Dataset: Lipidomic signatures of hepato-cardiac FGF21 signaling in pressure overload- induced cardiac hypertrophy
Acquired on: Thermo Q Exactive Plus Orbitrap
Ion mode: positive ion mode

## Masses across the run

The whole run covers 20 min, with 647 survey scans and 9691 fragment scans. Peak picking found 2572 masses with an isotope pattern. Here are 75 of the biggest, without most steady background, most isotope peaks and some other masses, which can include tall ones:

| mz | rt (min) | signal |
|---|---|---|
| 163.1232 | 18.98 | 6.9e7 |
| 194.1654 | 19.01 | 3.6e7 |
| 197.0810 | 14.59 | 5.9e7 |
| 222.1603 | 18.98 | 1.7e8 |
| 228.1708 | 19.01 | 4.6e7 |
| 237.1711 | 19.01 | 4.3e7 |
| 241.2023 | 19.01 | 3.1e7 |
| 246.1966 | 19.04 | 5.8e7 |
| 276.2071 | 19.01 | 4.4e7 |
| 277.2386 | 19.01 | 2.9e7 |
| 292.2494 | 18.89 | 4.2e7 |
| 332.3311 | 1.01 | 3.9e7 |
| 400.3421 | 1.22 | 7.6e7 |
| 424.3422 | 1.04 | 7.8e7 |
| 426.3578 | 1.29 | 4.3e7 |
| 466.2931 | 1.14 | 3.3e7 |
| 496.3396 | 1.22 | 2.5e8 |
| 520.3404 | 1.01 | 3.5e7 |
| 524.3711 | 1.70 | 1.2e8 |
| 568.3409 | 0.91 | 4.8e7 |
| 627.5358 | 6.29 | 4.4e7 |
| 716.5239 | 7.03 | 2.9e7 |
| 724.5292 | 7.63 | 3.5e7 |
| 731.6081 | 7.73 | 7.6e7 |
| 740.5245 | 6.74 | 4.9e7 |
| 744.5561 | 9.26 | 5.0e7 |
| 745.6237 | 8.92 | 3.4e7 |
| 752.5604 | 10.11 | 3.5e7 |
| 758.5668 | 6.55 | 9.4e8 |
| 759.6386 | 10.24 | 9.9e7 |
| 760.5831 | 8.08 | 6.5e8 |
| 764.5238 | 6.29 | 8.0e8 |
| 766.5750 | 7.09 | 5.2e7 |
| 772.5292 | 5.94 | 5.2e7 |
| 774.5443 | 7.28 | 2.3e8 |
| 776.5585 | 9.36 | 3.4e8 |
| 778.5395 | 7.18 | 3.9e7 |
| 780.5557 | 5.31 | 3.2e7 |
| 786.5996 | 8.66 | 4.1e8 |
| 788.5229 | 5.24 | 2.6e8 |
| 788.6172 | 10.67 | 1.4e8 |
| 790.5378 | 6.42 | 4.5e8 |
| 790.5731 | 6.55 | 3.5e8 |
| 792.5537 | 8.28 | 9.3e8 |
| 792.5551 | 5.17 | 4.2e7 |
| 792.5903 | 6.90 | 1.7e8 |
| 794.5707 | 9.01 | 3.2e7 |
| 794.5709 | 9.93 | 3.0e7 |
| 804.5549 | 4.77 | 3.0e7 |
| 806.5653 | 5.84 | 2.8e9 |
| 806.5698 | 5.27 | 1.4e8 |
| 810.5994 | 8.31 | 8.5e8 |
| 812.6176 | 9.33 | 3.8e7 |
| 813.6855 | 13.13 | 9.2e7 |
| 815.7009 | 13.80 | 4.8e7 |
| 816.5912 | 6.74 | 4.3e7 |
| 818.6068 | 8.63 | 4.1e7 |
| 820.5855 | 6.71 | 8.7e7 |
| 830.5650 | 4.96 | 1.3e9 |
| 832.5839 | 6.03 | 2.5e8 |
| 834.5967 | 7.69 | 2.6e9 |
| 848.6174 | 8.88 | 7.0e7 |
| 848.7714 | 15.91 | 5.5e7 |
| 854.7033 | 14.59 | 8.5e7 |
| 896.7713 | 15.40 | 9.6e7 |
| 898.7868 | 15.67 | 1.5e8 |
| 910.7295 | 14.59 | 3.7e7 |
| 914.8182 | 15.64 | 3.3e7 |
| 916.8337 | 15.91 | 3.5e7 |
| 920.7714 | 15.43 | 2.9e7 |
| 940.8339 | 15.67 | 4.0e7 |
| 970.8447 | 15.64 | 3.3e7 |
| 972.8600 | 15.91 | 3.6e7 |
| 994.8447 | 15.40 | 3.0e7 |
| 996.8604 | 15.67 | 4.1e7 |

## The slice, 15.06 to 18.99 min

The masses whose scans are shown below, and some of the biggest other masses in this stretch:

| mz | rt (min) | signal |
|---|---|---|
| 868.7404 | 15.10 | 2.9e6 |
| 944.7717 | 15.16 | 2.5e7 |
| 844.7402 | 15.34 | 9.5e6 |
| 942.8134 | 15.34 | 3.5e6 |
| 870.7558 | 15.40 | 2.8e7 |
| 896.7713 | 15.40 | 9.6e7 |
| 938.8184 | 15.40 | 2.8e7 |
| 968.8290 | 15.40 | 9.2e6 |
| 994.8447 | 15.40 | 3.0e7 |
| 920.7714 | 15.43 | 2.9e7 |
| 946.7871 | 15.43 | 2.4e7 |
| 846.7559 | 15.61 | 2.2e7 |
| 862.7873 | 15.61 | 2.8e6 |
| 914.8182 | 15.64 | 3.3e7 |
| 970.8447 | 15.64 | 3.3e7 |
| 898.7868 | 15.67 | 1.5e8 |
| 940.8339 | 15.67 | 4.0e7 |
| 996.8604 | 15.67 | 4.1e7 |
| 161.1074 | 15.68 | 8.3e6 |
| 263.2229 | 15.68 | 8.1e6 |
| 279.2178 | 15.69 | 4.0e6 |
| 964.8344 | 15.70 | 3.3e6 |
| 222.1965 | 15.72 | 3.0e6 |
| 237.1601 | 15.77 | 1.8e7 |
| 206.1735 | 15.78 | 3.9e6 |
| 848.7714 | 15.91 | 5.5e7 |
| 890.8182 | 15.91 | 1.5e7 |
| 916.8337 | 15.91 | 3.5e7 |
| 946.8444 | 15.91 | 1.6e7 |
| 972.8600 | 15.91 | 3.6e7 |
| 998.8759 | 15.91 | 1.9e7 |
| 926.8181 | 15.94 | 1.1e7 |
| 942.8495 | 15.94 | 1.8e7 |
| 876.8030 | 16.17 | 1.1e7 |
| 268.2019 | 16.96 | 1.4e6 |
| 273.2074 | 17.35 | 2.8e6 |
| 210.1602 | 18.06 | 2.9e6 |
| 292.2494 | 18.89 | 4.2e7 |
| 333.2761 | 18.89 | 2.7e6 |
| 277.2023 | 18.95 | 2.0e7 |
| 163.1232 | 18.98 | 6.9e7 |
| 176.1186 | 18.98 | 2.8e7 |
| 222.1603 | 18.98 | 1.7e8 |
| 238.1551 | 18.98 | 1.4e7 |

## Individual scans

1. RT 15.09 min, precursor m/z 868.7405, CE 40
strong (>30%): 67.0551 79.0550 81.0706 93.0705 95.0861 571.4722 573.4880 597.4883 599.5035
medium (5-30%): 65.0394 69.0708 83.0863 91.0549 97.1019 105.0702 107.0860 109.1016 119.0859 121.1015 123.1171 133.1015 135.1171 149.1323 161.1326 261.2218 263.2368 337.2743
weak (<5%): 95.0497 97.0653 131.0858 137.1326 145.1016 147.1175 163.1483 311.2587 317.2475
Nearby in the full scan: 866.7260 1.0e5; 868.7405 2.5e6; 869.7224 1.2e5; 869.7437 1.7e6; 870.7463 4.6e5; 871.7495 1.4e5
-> triacylglycerol; TG 52:6; C55H94O6; [M+NH4]+.
Peaks: 65.0394: C5H5+; 67.0551: C5H7+; 69.0708: C5H9+; 79.0550: C6H7+; 81.0706: C6H9+; 83.0863: C6H11+; 91.0549: C7H7+; 93.0705: C7H9+; 95.0861: C7H11+; 97.1019: C7H13+; 105.0702: C8H9+; 107.0860: C8H11+; 109.1016: C8H13+; 119.0859: C9H11+; 121.1015: C9H13+; 123.1171: C9H15+; 131.0858: C10H11+; 133.1015: C10H13+; 135.1171: C10H15+; 147.1175: C11H15+; 149.1323: C11H17+; 161.1326: C12H17+; 261.2218: C18H29O+; 337.2743: C21H37O3+; 597.4883: C39H65O4+

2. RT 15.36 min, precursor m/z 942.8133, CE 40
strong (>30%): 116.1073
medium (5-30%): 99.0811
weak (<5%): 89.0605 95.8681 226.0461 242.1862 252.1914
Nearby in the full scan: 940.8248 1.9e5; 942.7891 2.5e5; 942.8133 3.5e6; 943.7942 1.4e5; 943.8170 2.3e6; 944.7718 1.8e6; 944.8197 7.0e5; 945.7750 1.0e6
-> Ion formula probably C59H108NO7+. Confidence 0.72.
Peaks: 99.0811: C6H11O+

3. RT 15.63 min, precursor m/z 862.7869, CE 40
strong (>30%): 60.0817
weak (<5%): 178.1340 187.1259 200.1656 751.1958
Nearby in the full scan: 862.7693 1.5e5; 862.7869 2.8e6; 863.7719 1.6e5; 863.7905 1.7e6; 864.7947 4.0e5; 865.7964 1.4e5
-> The ion is C54H104NO6+. Confidence 0.90.
Peaks: 60.0817: C3H10N+

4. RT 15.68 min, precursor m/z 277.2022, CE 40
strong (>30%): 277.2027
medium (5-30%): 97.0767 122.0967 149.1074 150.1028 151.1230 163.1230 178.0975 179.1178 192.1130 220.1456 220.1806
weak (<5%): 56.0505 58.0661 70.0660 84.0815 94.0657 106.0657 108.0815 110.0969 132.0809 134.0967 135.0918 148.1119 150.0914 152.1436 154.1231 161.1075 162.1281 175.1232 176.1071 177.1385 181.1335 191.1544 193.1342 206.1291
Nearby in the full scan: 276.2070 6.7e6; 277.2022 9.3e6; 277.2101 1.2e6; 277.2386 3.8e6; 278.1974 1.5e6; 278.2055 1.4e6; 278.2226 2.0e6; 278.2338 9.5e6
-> Small ions: 162.1281 C11H16N+, 161.1075 C10H13N2+, 152.1436 C10H18N+, 150.1028 C8H12N3+, 132.0809 C9H10N+, 110.0969 C7H12N+, 108.0815 C7H10N+, 106.0657 C7H8N+, 97.0767 C5H9N2+, 94.0657 C6H8N+, 84.0815 C5H10N+, 70.0660 C4H8N+, 58.0661 C3H8N+, 56.0505 C3H6N+. Commonly read as 84.0815 (lysine or pipecolate immonium), 70.0660 (proline immonium), though other structures fit. The spectrum may be mixed.

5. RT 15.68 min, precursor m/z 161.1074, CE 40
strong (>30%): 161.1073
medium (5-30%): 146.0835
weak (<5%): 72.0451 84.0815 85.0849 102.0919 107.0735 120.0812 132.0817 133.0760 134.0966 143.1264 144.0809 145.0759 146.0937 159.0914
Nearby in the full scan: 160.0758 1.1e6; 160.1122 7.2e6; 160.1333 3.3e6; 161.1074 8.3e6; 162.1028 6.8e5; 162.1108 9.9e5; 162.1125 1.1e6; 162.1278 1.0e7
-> Ion formula probably C10H13N2+. The call may need more than this one scan.

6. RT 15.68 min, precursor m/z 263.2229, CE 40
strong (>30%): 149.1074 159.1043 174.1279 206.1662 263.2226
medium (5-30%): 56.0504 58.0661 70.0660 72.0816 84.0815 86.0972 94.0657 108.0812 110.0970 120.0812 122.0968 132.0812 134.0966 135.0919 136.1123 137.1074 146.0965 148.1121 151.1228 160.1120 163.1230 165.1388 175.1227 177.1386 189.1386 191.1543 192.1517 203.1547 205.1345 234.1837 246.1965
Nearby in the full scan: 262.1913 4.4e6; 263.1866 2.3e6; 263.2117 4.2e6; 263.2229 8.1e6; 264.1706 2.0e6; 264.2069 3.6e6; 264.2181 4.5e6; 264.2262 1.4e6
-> Small ions: 146.0965 C10H12N+, 137.1074 C8H13N2+, 136.1123 C9H14N+, 132.0812 C9H10N+, 110.0970 C7H12N+, 108.0812 C7H10N+, 94.0657 C6H8N+, 86.0972 C5H12N+, 84.0815 C5H10N+, 72.0816 C4H10N+, 70.0660 C4H8N+, 58.0661 C3H8N+, 56.0504 C3H6N+. Commonly read as 86.0972 (leucine or isoleucine immonium), 84.0815 (lysine or pipecolate immonium), 70.0660 (proline immonium), though other structures fit. The spectrum may be mixed.

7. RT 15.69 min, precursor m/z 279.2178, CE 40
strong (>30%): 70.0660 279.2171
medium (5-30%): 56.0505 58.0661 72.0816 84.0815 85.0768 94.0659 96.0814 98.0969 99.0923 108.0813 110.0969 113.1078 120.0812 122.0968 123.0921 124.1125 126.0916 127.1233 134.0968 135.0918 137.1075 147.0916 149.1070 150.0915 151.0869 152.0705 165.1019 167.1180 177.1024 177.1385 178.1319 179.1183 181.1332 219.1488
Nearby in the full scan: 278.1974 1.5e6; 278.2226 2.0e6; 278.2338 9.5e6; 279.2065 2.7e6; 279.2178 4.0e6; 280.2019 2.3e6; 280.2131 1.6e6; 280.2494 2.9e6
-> Small ions: 137.1075 C8H13N2+, 127.1233 C7H15N2+, 124.1125 C8H14N+, 123.0921 C7H11N2+, 113.1078 C6H13N2+, 110.0969 C7H12N+, 108.0813 C7H10N+, 99.0923 C5H11N2+, 98.0969 C6H12N+, 96.0814 C6H10N+, 94.0659 C6H8N+, 85.0768 C4H9N2+, 84.0815 C5H10N+, 72.0816 C4H10N+, 70.0660 C4H8N+, 58.0661 C3H8N+, 56.0505 C3H6N+. Commonly read as 84.0815 (lysine or pipecolate immonium), 70.0660 (proline immonium), though other structures fit. The spectrum may be mixed.

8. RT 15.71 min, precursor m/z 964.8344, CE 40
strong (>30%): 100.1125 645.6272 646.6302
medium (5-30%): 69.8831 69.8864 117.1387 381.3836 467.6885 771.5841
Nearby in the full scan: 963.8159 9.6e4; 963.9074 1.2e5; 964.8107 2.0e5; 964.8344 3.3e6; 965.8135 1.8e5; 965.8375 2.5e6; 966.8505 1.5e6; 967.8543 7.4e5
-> Ion formula probably C62H110NO6+. A better scan would help confirm this. Confidence 0.71.
Peaks: 645.6272: C46H79N+•; 646.6302: C46H80N+

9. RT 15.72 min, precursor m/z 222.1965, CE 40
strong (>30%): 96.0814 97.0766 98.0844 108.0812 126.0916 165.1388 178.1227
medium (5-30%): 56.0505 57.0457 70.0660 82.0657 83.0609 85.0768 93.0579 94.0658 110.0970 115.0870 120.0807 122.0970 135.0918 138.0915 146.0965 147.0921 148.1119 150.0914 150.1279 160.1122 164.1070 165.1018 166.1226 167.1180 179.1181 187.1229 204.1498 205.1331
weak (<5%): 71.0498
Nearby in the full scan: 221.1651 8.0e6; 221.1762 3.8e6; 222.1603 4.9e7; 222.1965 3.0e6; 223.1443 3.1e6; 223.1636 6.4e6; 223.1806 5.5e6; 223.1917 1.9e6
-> Ion formula probably C13H24N3+. The call may need more than this one scan. Confidence 0.80. The spectrum may be mixed.
Peaks: 56.0505: C3H6N+; 57.0457: C2H5N2+; 70.0660: C4H8N+; 82.0657: C5H8N+; 83.0609: C4H7N2+; 85.0768: C4H9N2+; 94.0658: C6H8N+; 96.0814: C6H10N+; 97.0766: C5H9N2+; 108.0812: C7H10N+; 110.0970: C7H12N+; 148.1119: C10H14N+ loss of C3H10N2; 150.1279: C10H16N+ loss of C3H8N2; 165.1388: C10H17N2+ loss of C3H7N

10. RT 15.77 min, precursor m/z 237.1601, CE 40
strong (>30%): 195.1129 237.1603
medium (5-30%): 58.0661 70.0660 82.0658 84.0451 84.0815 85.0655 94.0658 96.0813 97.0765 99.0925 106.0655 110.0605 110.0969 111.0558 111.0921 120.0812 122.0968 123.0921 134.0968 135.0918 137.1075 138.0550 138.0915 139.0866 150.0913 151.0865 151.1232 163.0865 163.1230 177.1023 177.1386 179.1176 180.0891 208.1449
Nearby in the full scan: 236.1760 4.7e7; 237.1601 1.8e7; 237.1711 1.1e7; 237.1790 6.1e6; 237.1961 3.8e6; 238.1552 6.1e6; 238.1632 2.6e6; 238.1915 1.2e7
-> The ion is C13H21N2O2+. This ion alone may not settle the call. Confidence 0.96. The spectrum may be mixed.
Peaks: 58.0661: C3H8N+; 70.0660: C4H8N+; 82.0658: C5H8N+; 84.0451: C4H6NO+; 84.0815: C5H10N+; 85.0655: C5H9O+; 94.0658: C6H8N+; 96.0813: C6H10N+; 97.0765: C5H9N2+; 99.0925: C5H11N2+; 106.0655: C7H8N+; 110.0605: C6H8NO+; 110.0969: C7H12N+; 111.0558: C5H7N2O+; 111.0921: C6H11N2+; 123.0921: C7H11N2+; 137.1075: C8H13N2+; 138.0550: C7H8NO2+ loss of C6H13N; 138.0915: C8H12NO+ loss of C5H9NO; 139.0866: C7H11N2O+ loss of C6H10O; 150.0913: C9H12NO+ loss of C4H9NO; 151.0865: C8H11N2O+ loss of C5H10O; 151.1232: C9H15N2+ loss of C4H6O2; 163.1230: C10H15N2+ loss of C3H6O2; 177.1023: C10H13N2O+ loss of C3H8O; 237.1603: C13H21N2O2+ (precursor)

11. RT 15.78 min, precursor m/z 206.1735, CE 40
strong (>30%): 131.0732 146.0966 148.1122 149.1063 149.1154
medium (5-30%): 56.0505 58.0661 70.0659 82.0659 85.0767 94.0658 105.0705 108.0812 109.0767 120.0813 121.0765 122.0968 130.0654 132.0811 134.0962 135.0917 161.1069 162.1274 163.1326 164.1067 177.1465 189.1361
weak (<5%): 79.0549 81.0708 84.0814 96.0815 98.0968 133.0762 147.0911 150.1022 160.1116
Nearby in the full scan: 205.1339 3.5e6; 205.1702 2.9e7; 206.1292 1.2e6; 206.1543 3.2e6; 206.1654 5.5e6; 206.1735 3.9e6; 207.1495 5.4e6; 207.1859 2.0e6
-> Not annotated. The spectrum may be mixed.

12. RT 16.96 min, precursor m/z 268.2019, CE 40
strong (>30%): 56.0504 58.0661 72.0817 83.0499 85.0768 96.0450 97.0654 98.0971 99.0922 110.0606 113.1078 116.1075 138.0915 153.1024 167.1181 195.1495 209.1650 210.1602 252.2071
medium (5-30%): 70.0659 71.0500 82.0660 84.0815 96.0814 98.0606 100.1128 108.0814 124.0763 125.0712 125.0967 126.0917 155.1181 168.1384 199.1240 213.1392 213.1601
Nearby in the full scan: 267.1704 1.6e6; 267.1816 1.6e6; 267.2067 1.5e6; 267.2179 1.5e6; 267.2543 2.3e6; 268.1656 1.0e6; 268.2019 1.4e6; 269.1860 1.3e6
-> Small ions: 125.0967 C8H13O+, 124.0763 C7H10NO+, 116.1075 C6H14NO+, 113.1078 C6H13N2+, 110.0606 C6H8NO+, 108.0814 C7H10N+, 100.1128 C6H14N+, 99.0922 C5H11N2+, 98.0971 C6H12N+, 98.0606 C5H8NO+, 97.0654 C6H9O+, 96.0814 C6H10N+, 96.0450 C5H6NO+, 85.0768 C4H9N2+, 84.0815 C5H10N+, 83.0499 C5H7O+, 82.0660 C5H8N+, 72.0817 C4H10N+, 71.0500 C4H7O+, 70.0659 C4H8N+, 58.0661 C3H8N+, 56.0504 C3H6N+. Commonly read as 70.0659 (proline immonium), though other structures fit. Tentative formulas, best first: C14H26N3O2+ 0.38. The spectrum may be mixed.

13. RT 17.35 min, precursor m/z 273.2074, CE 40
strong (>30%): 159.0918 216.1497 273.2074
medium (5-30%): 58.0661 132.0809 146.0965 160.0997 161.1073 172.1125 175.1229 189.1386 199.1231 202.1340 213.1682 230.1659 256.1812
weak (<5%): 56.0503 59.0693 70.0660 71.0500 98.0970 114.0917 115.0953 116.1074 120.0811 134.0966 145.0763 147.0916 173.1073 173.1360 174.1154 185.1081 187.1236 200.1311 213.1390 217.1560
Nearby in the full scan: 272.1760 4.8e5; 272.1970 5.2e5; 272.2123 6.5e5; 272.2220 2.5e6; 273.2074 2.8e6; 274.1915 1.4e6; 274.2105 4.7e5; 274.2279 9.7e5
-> Neutral losses: NH3 to 256.1812. Small ions: 172.1125 C12H14N+, 145.0763 C9H9N2+, 132.0809 C9H10N+, 98.0970 C6H12N+, 71.0500 C4H7O+, 70.0660 C4H8N+, 58.0661 C3H8N+.

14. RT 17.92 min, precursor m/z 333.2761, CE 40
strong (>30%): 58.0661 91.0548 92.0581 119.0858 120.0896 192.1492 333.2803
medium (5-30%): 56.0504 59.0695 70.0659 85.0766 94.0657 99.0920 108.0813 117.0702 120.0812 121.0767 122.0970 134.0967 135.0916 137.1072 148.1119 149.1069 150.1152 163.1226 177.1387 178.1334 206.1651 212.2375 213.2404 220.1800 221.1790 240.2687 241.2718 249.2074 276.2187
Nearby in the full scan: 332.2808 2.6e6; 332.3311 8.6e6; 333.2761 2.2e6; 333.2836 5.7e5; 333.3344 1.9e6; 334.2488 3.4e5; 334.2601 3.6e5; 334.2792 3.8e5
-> Small ions: 121.0767 C7H9N2+, 119.0858 C9H11+, 117.0702 C9H9+, 108.0813 C7H10N+, 99.0920 C5H11N2+, 94.0657 C6H8N+, 91.0548 C7H7+, 85.0766 C4H9N2+, 70.0659 C4H8N+, 58.0661 C3H8N+, 56.0504 C3H6N+. Commonly read as 91.0548 (benzyl or tropylium), though other structures fit. The spectrum may be mixed.

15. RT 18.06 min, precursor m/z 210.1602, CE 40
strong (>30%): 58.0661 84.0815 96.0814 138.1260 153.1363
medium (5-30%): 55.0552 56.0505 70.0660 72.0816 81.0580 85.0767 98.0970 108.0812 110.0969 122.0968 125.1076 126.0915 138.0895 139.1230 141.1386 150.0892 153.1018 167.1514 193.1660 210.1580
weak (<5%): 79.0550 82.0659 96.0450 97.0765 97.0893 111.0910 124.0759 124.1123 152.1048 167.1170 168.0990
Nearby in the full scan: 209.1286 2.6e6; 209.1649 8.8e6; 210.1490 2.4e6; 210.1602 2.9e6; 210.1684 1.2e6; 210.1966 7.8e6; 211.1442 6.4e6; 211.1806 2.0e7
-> The ion is C11H20N3O+. This ion alone may not settle the call. Confidence 0.97. The spectrum may be mixed.
Peaks: 55.0552: C4H7+; 56.0505: C3H6N+; 58.0661: C3H8N+; 70.0660: C4H8N+; 72.0816: C4H10N+; 79.0550: C6H7+; 82.0659: C5H8N+; 84.0815: C5H10N+; 85.0767: C4H9N2+; 96.0450: C5H6NO+; 96.0814: C6H10N+; 97.0765: C5H9N2+; 98.0970: C6H12N+; 108.0812: C7H10N+; 110.0969: C7H12N+; 124.0759: C7H10NO+ loss of C4H10N2; 124.1123: C8H14N+ loss of C3H6N2O; 125.1076: C7H13N2+ loss of C4H7NO; 126.0915: C7H12NO+ loss of C4H8N2; 139.1230: C8H15N2+ loss of C3H5NO; 141.1386: C8H17N2+ loss of C3H3NO

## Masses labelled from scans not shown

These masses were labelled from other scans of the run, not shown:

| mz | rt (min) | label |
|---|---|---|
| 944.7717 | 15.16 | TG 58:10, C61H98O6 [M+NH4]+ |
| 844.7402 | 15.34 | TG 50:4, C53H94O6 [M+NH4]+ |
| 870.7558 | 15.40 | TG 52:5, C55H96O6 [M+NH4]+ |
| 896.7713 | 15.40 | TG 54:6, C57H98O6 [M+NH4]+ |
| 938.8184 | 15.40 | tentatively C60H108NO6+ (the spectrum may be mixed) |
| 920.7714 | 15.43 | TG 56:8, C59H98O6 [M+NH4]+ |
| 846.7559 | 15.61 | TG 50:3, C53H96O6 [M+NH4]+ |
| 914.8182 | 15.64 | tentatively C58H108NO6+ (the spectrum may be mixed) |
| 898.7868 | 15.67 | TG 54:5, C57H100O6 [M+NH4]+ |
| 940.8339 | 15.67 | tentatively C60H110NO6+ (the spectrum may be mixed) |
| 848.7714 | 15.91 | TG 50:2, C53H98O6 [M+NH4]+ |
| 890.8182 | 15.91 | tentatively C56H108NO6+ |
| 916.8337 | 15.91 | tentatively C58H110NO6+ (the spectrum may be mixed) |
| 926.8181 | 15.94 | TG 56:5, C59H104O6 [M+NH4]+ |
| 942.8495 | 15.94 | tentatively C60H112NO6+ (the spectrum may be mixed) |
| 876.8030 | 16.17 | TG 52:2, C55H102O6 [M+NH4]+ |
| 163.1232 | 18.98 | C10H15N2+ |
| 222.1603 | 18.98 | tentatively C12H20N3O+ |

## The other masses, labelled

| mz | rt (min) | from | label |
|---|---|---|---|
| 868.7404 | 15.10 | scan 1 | TG 52:6, C55H94O6 [M+NH4]+ |
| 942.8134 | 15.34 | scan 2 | tentatively C59H108NO7+ |
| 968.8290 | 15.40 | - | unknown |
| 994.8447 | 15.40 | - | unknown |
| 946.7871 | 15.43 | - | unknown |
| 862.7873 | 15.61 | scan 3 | C54H104NO6+ |
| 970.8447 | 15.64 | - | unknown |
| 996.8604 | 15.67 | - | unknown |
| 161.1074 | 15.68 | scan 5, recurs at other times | tentatively C10H13N2+ (perhaps background, or a peak's tail) |
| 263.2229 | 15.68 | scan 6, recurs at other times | unknown (perhaps background, or a peak's tail) |
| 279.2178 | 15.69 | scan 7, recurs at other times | unknown (perhaps background, or a peak's tail) |
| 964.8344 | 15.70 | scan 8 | tentatively C62H110NO6+ |
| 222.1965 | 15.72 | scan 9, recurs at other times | tentatively C13H24N3+ (the spectrum may be mixed) (perhaps background, or a peak's tail) |
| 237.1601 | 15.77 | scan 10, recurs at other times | probably C13H21N2O2+ (the spectrum may be mixed) (perhaps background, or a peak's tail) |
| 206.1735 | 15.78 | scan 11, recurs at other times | unknown (perhaps background, or a peak's tail) |
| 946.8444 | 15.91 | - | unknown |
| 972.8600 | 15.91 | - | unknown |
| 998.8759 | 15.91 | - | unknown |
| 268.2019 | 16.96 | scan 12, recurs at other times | unknown (perhaps background, or a peak's tail) |
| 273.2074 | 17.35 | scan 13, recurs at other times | unknown (perhaps background, or a peak's tail) |
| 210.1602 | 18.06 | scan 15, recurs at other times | probably C11H20N3O+ (the spectrum may be mixed) (perhaps background, or a peak's tail) |
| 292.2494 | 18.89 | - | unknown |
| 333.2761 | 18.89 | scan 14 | unknown |
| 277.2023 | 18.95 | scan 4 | unknown |
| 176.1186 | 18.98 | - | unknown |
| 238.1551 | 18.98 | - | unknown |